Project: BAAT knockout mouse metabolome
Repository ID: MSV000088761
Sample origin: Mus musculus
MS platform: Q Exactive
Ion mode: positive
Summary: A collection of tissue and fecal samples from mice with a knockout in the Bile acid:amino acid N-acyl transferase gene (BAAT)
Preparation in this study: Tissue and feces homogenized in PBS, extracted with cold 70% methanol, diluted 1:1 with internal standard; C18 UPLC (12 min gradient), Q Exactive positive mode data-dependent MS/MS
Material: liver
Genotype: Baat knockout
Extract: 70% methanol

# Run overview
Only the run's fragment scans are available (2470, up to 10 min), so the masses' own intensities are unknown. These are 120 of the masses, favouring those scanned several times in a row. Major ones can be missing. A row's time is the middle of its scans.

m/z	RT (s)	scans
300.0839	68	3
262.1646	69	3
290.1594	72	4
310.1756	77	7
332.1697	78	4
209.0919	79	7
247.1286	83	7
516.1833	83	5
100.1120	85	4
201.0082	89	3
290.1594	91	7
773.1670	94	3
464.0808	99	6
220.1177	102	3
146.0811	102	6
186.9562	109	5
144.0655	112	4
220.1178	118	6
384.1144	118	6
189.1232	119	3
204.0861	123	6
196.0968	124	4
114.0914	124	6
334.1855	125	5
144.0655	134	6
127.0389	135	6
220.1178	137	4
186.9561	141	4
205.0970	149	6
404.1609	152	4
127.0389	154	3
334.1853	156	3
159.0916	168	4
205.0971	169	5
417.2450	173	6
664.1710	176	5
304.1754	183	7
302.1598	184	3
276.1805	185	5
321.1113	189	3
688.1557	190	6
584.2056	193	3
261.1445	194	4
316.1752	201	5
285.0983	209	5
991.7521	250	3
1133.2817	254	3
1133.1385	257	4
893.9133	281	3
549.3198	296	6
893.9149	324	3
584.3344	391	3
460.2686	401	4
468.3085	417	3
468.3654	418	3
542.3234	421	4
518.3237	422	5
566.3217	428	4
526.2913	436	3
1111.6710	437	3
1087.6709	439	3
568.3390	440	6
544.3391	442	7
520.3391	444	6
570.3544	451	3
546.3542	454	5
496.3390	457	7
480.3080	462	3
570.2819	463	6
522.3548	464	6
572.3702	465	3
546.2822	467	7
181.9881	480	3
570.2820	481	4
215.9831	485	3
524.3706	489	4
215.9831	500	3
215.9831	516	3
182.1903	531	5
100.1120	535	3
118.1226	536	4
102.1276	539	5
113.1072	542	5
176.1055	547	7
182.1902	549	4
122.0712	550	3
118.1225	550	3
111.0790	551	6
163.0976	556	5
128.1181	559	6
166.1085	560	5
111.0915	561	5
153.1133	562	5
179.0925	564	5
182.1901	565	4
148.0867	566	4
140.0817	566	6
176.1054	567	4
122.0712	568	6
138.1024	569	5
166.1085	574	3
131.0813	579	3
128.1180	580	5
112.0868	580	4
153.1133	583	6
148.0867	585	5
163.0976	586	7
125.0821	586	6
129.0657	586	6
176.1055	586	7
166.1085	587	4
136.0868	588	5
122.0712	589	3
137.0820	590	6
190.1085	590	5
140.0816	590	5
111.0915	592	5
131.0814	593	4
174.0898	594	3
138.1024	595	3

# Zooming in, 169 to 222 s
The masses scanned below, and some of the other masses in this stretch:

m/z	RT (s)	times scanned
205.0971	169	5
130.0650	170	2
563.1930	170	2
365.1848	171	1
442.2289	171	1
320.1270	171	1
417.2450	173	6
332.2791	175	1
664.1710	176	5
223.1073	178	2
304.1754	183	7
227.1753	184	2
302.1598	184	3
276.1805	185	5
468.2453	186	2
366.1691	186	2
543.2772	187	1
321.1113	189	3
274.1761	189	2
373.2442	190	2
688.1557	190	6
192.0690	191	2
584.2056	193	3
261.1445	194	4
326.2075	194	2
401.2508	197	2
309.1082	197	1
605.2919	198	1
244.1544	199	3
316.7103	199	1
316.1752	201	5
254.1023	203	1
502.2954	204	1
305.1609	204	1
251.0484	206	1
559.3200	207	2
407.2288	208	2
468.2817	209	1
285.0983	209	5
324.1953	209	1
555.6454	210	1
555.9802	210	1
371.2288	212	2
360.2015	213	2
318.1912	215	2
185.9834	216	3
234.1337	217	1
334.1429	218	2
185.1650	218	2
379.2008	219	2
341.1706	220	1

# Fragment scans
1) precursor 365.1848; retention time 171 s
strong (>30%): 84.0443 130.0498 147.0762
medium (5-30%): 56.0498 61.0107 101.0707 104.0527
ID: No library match. Ranked ion formulas (unconfirmed): C22H25N2O3+ 0.45; C14H29N4O5S+ 0.13. Small ions: 147.0762 C5H11N2O3+, 130.0498 C5H8NO3+, 101.0707 C4H9N2O+, 84.0443 C4H6NO+, 56.0498 C3H6N+. Possible markers: 84.0443 (glutamate or glutamine fragment).

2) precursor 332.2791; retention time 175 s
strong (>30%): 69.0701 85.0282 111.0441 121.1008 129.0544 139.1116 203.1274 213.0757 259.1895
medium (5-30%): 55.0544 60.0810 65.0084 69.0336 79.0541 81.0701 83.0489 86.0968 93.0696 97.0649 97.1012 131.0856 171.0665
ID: Likely Dibutyl sebacate, CCCCOC(=O)CCCCCCCCC(=O)OCCCC or a close isomer (C18H34O4, [M+NH4]+). Class: Fatty Acyls.
Peaks: 259.1895 C14H27O4+ (C4H11N lost); 203.1274 C10H19O4+; 139.1116 C9H15O+; 131.0856 C10H11+; 129.0544 C6H9O3+; 121.1008 C9H13+; 111.0441 C6H7O2+; 97.1012 C7H13+; 97.0649 C6H9O+; 93.0696 C7H9+; 85.0282 C4H5O2+; 83.0489 C5H7O+; 81.0701 C6H9+; 79.0541 C6H7+; 69.0701 C5H9+; 69.0336 C4H5O+; 55.0544 C4H7+
Ranked candidates for C18H34O4 [M+NH4]+: Dibutyl sebacate, CCCCOC(=O)CCCCCCCCC(=O)OCCCC: 31%; 1-O-butyl 10-O-(2-methylpropyl) decanedioate, CCCCOC(=O)CCCCCCCCC(=O)OCC(C)C: 8%; 10-octoxy-10-oxodecanoic acid, CCCCCCCCOC(=O)CCCCCCCCC(=O)O: 6%; none of these: 55%

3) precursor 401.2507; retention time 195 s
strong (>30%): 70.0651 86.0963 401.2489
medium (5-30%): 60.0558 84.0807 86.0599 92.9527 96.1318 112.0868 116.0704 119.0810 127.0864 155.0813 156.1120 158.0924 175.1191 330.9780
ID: Ion formula probably C17H33N6O5+.
Peaks: 401.2489 C17H33N6O5+ (precursor); 175.1191 C6H15N4O2+; 158.0924 C6H12N3O2+; 155.0813 C7H11N2O2+; 127.0864 C6H11N2O+; 119.0810 C4H11N2O2+; 116.0704 C5H10NO2+; 112.0868 C5H10N3+; 86.0963 C5H12N+; 86.0599 C4H8NO+; 84.0807 C5H10N+; 70.0651 C4H8N+

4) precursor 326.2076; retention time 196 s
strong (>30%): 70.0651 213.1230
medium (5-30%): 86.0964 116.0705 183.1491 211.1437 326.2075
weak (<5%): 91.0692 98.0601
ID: [M+H]+ of C16H27N3O4; a weak lead is Ile-Pro-Pro, CCC(C)C(N)C(=O)N1CCCC1C(=O)N1CCCC1C(=O)O or something close to it. Class: Polypeptides.
Peaks: 326.2075 C16H28N3O4+ (precursor); 213.1230 C10H17N2O3+; 211.1437 C11H19N2O2+; 183.1491 C10H19N2O+; 116.0705 C5H10NO2+; 98.0601 C5H8NO+; 86.0964 C5H12N+; 70.0651 C4H8N+

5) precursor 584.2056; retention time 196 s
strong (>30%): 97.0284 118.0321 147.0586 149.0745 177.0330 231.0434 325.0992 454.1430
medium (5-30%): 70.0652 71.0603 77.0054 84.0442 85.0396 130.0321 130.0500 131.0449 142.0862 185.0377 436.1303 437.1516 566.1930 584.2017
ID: C21H38N5O10S2+; most likely C21H37N5O10S2 as [M+H]+. No structure assigned. This scan alone may not settle the call.
Peaks: 584.2017 C21H38N5O10S2+ (precursor); 566.1930 C21H36N5O9S2+ (H2O lost); 454.1430 C15H28N5O7S2+; 149.0745 C5H13N2OS+; 147.0586 C5H11N2OS+; 142.0862 C7H12NO2+; 131.0449 C4H7N2O3+; 130.0500 C5H8NO3+; 130.0321 C5H8NOS+; 118.0321 C4H8NOS+; 97.0284 C5H5O2+; 85.0396 C3H5N2O+; 84.0442 C4H6NO+; 77.0054 C2H5OS+; 71.0603 C3H7N2+; 70.0652 C4H8N+
Ranked candidates for C21H37N5O10S2 [M+H]+: CC(C)(CO)C(O)C(=O)NCCC(=O)NCCSSCC(NC(=O)CCC(N)C(=O)O)C(=O)NCC(=O)O (in silico): 16%; none of these: 84%

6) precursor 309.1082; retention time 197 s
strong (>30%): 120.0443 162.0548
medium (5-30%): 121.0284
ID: Likely 2-[(4-acetamidobenzoyl)amino]pentanedioic acid, CC(=O)Nc1ccc(C(=O)NC(CCC(=O)O)C(=O)O)cc1 (C14H16N2O6, [M+H]+).
Peaks: 162.0548 C9H8NO2+; 121.0284 C7H5O2+; 120.0443 C7H6NO+
Ranked candidates for C14H16N2O6 [M+H]+: 2-[(4-acetamidobenzoyl)amino]pentanedioic acid, CC(=O)Nc1ccc(C(=O)NC(CCC(=O)O)C(=O)O)cc1: 75%; none of these: 25%

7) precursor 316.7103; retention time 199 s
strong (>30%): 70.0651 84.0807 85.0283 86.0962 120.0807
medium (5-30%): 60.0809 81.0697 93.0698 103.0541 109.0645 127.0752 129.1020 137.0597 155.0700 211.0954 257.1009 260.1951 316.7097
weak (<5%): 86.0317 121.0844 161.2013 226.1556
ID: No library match. No confident formula. Small ions: 109.0645 C7H9O+, 103.0541 C8H7+, 93.0698 C7H9+, 86.0962 C5H12N+, 85.0283 C4H5O2+, 84.0807 C5H10N+, 81.0697 C6H9+, 70.0651 C4H8N+, 60.0809 C3H10N+. Possible markers: 86.0962 (leucine or isoleucine immonium), 85.0283 (the acylcarnitine marker), 84.0807 (lysine or pipecolate immonium).

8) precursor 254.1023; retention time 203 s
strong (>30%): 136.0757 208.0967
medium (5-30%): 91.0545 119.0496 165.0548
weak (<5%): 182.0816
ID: Tentatively N-Lactoyl-tyrosine (N-Lac-Tyr), CC(O)C(=O)NC(Cc1ccc(O)cc1)C(=O)O (C12H15NO5, [M+H]+). Class: Carboxylic acids and derivatives.
Peaks: 208.0967 C11H14NO3+ (CH2O2 lost); 182.0816 C9H12NO3+ (C3H4O2 lost); 165.0548 C9H9O3+ (C3H7NO2 lost); 136.0757 C8H10NO+; 119.0496 C8H7O+; 91.0545 C7H7+
Ranked candidates for C12H15NO5 [M+H]+: N-Lactoyl-tyrosine (N-Lac-Tyr), CC(O)C(=O)NC(Cc1ccc(O)cc1)C(=O)O: 64%; none of these: 36%

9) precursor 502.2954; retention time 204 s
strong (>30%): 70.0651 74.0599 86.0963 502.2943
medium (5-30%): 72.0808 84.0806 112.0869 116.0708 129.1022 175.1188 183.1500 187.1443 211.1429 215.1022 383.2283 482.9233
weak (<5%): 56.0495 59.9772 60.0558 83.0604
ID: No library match. No confident formula. Small ions: 129.1022 C6H13N2O+, 116.0708 C5H10NO2+, 112.0869 C5H10N3+, 86.0963 C5H12N+, 84.0806 C5H10N+, 74.0599 C3H8NO+, 72.0808 C4H10N+, 70.0651 C4H8N+. Possible markers: 86.0963 (leucine or isoleucine immonium), 84.0806 (lysine or pipecolate immonium), 70.0651 (proline immonium).

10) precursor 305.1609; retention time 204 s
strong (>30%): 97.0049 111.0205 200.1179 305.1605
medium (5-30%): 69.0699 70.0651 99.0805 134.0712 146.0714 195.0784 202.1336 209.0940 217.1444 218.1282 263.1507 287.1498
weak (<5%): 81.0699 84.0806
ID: Ion formula probably C15H21N4O3+. This ion alone may not settle the call.
Peaks: 305.1605 C15H21N4O3+ (precursor); 287.1498 C15H19N4O2+ (H2O lost); 263.1507 C13H19N4O2+ (C2H2O lost); 218.1282 C12H16N3O+ (C3H5NO2 lost); 217.1444 C12H17N4+ (C3H4O3 lost); 209.0940 C13H11N3+•; 202.1336 C12H16N3+; 200.1179 C12H14N3+; 195.0784 C12H9N3+•; 146.0714 C8H8N3+; 134.0712 C7H8N3+; 99.0805 C6H11O+; 84.0806 C5H10N+; 81.0699 C6H9+; 70.0651 C4H8N+; 69.0699 C5H9+

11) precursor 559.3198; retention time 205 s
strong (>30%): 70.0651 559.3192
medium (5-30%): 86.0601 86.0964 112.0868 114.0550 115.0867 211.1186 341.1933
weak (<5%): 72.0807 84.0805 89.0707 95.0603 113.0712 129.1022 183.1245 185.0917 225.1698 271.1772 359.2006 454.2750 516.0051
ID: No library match. No confident formula. Small ions: 129.1022 C6H13N2O+, 115.0867 C5H11N2O+, 114.0550 C5H8NO2+, 113.0712 C5H9N2O+, 112.0868 C5H10N3+, 95.0603 C5H7N2+, 89.0707 C3H9N2O+, 86.0964 C5H12N+, 86.0601 C4H8NO+, 84.0805 C5H10N+, 72.0807 C4H10N+, 70.0651 C4H8N+. Possible markers: 86.0964 (leucine or isoleucine immonium), 70.0651 (proline immonium).

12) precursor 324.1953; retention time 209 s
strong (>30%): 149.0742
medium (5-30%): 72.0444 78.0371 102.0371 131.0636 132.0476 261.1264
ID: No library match. Ranked ion formulas (unconfirmed): C13H30N3O4S+ 0.25. Small ions: 72.0444 C3H6NO+.

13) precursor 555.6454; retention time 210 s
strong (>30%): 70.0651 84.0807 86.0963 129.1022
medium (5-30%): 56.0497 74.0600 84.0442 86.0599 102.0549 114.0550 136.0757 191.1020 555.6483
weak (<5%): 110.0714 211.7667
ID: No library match. No confident formula. Small ions: 136.0757 C8H10NO+, 129.1022 C6H13N2O+, 114.0550 C5H8NO2+, 102.0549 C4H8NO2+, 86.0963 C5H12N+, 86.0599 C4H8NO+, 84.0807 C5H10N+, 84.0442 C4H6NO+, 74.0600 C3H8NO+, 70.0651 C4H8N+, 56.0497 C3H6N+. Possible markers: 86.0963 (leucine or isoleucine immonium), 84.0807 (lysine or pipecolate immonium), 84.0442 (glutamate or glutamine fragment).

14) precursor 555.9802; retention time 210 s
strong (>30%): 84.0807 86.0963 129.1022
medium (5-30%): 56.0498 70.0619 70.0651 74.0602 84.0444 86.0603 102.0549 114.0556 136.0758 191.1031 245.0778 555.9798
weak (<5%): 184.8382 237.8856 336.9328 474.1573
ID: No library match. No confident formula. Small ions: 136.0758 C8H10NO+, 129.1022 C6H13N2O+, 102.0549 C4H8NO2+, 86.0963 C5H12N+, 86.0603 C4H8NO+, 84.0807 C5H10N+, 84.0444 C4H6NO+, 74.0602 C3H8NO+, 70.0651 C4H8N+, 56.0498 C3H6N+. Possible markers: 86.0963 (leucine or isoleucine immonium), 84.0807 (lysine or pipecolate immonium), 84.0444 (glutamate or glutamine fragment).

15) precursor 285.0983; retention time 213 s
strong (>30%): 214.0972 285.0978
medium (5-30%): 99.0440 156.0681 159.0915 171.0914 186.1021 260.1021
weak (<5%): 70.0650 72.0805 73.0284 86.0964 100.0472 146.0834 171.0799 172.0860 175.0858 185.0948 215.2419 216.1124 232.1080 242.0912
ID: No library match. No confident formula. Small ions: 171.0914 C11H11N2+, 159.0915 C10H11N2+, 99.0440 C5H7O2+, 86.0964 C5H12N+, 70.0650 C4H8N+. Possible markers: 159.0915 (tryptophan immonium).

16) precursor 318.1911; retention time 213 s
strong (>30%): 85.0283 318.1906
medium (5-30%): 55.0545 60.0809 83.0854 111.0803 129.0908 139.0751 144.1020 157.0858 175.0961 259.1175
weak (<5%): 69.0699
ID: Tentatively the lipid CAR 8:1;O2 (C15H27NO6, [M+H]+).
Peaks: 318.1906 C15H28NO6+ (precursor); 259.1175 C12H19O6+ (C3H9N lost); 175.0961 C8H15O4+; 157.0858 C8H13O3+; 144.1020 C7H14NO2+; 139.0751 C8H11O2+; 129.0908 C7H13O2+; 111.0803 C7H11O+; 85.0283 C4H5O2+; 83.0854 C6H11+; 69.0699 C5H9+; 60.0809 C3H10N+; 55.0545 C4H7+

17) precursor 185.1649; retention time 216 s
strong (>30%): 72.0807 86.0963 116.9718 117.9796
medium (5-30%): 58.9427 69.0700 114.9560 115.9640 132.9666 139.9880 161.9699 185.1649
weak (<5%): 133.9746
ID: The ion is C10H21N2O+.

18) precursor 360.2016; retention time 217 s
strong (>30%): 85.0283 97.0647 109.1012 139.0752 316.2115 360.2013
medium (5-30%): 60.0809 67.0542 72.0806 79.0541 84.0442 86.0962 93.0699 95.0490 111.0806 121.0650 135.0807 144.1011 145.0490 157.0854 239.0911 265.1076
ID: Tentatively the lipid CAR 10:2;O3 (C17H29NO7, [M+H]+).
Peaks: 360.2013 C17H30NO7+ (precursor); 316.2115 C16H30NO5+ (CO2 lost); 265.1076 C14H17O5+; 157.0854 C8H13O3+; 145.0490 C6H9O4+; 144.1011 C7H14NO2+; 139.0752 C8H11O2+; 135.0807 C9H11O+; 121.0650 C8H9O+; 111.0806 C7H11O+; 109.1012 C8H13+; 97.0647 C6H9O+; 95.0490 C6H7O+; 93.0699 C7H9+; 86.0962 C5H12N+; 85.0283 C4H5O2+; 84.0442 C4H6NO+; 79.0541 C6H7+; 72.0806 C4H10N+; 67.0542 C5H7+; 60.0809 C3H10N+

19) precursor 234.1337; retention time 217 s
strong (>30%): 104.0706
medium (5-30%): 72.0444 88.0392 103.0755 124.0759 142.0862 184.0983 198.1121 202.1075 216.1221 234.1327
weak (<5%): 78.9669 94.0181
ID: Tentatively Methyl pantothenate, COC(=O)CCNC(=O)C(O)C(C)(C)CO (C10H19NO5, [M+H]+). Class: Carboxylic acids and derivatives.
Peaks: 234.1327 C10H20NO5+ (precursor); 216.1221 C10H18NO4+ (H2O lost); 202.1075 C9H16NO4+ (CH4O lost); 198.1121 C10H16NO3+ (2 H2O lost); 142.0862 C7H12NO2+ (C3H8O3 lost); 124.0759 C7H10NO+; 104.0706 C4H10NO2+; 103.0755 C5H11O2+; 88.0392 C3H6NO2+; 72.0444 C3H6NO+
Ranked candidates for C10H19NO5 [M+H]+: Methyl pantothenate, COC(=O)CCNC(=O)C(O)C(C)(C)CO: 62%; none of these: 38%

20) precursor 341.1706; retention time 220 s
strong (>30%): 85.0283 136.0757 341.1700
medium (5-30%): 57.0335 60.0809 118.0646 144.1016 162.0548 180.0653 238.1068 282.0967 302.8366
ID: Ion formula probably C16H25N2O6+.
Peaks: 341.1700 C16H25N2O6+ (precursor); 282.0967 C13H16NO6+ (C3H9N lost); 238.1068 C12H16NO4+; 180.0653 C9H10NO3+; 162.0548 C9H8NO2+; 144.1016 C7H14NO2+; 136.0757 C8H10NO+; 118.0646 C8H8N+; 85.0283 C4H5O2+; 60.0809 C3H10N+; 57.0335 C3H5O+

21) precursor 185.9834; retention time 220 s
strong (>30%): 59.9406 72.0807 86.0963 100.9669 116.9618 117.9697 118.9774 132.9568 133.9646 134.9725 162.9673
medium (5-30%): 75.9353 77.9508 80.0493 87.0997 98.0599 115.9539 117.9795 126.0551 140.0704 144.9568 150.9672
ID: Reads as inorganic or metal-containing ion.

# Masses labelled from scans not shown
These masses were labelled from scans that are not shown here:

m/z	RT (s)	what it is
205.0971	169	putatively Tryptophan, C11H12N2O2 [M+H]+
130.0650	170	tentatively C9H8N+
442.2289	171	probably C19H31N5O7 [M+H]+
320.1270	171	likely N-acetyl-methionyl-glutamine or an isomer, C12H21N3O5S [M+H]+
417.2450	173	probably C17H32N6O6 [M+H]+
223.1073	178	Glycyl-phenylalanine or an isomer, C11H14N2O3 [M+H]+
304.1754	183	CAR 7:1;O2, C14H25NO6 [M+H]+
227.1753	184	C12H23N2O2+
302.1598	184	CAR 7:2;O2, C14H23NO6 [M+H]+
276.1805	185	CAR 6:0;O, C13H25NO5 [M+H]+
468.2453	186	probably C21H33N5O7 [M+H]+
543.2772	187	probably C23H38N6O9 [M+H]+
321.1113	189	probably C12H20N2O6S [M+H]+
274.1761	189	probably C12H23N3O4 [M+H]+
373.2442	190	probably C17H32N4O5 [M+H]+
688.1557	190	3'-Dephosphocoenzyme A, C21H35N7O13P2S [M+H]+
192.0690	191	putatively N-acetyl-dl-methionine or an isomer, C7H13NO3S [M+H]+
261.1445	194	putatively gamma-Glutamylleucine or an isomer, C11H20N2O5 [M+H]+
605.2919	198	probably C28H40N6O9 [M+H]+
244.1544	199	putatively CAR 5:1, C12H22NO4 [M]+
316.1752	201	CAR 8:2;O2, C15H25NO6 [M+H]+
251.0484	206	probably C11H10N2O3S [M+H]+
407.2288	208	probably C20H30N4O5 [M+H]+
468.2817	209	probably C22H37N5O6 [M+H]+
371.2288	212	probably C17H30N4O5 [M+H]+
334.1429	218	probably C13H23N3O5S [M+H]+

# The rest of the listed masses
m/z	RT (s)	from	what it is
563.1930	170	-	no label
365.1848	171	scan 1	no label
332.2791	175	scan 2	likely Dibutyl sebacate or an isomer, C18H34O4 [M+NH4]+, usually a lab contaminant
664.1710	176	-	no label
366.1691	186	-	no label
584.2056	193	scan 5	probably C21H37N5O10S2 [M+H]+
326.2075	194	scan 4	tentatively Ile-Pro-Pro or an isomer, C16H27N3O4 [M+H]+
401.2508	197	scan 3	tentatively C17H33N6O5+
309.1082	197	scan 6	likely 2-[(4-acetamidobenzoyl)amino]pentanedioic acid, C14H16N2O6 [M+H]+
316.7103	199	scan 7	no label
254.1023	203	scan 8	tentatively N-Lactoyl-tyrosine (N-Lac-Tyr), C12H15NO5 [M+H]+
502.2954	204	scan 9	no label
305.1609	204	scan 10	tentatively C15H21N4O3+
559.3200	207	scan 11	no label
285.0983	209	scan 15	no label
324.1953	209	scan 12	no label
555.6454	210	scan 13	no label
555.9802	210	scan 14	no label
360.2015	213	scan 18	tentatively CAR 10:2;O3, C17H29NO7 [M+H]+
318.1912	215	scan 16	tentatively CAR 8:1;O2, C15H27NO6 [M+H]+
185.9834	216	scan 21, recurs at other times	probably an inorganic or metal-containing ion (perhaps background, or a peak's tail)
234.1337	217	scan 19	tentatively Methyl pantothenate, C10H19NO5 [M+H]+
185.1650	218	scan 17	probably C10H21N2O+
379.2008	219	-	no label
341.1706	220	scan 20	tentatively C16H25N2O6+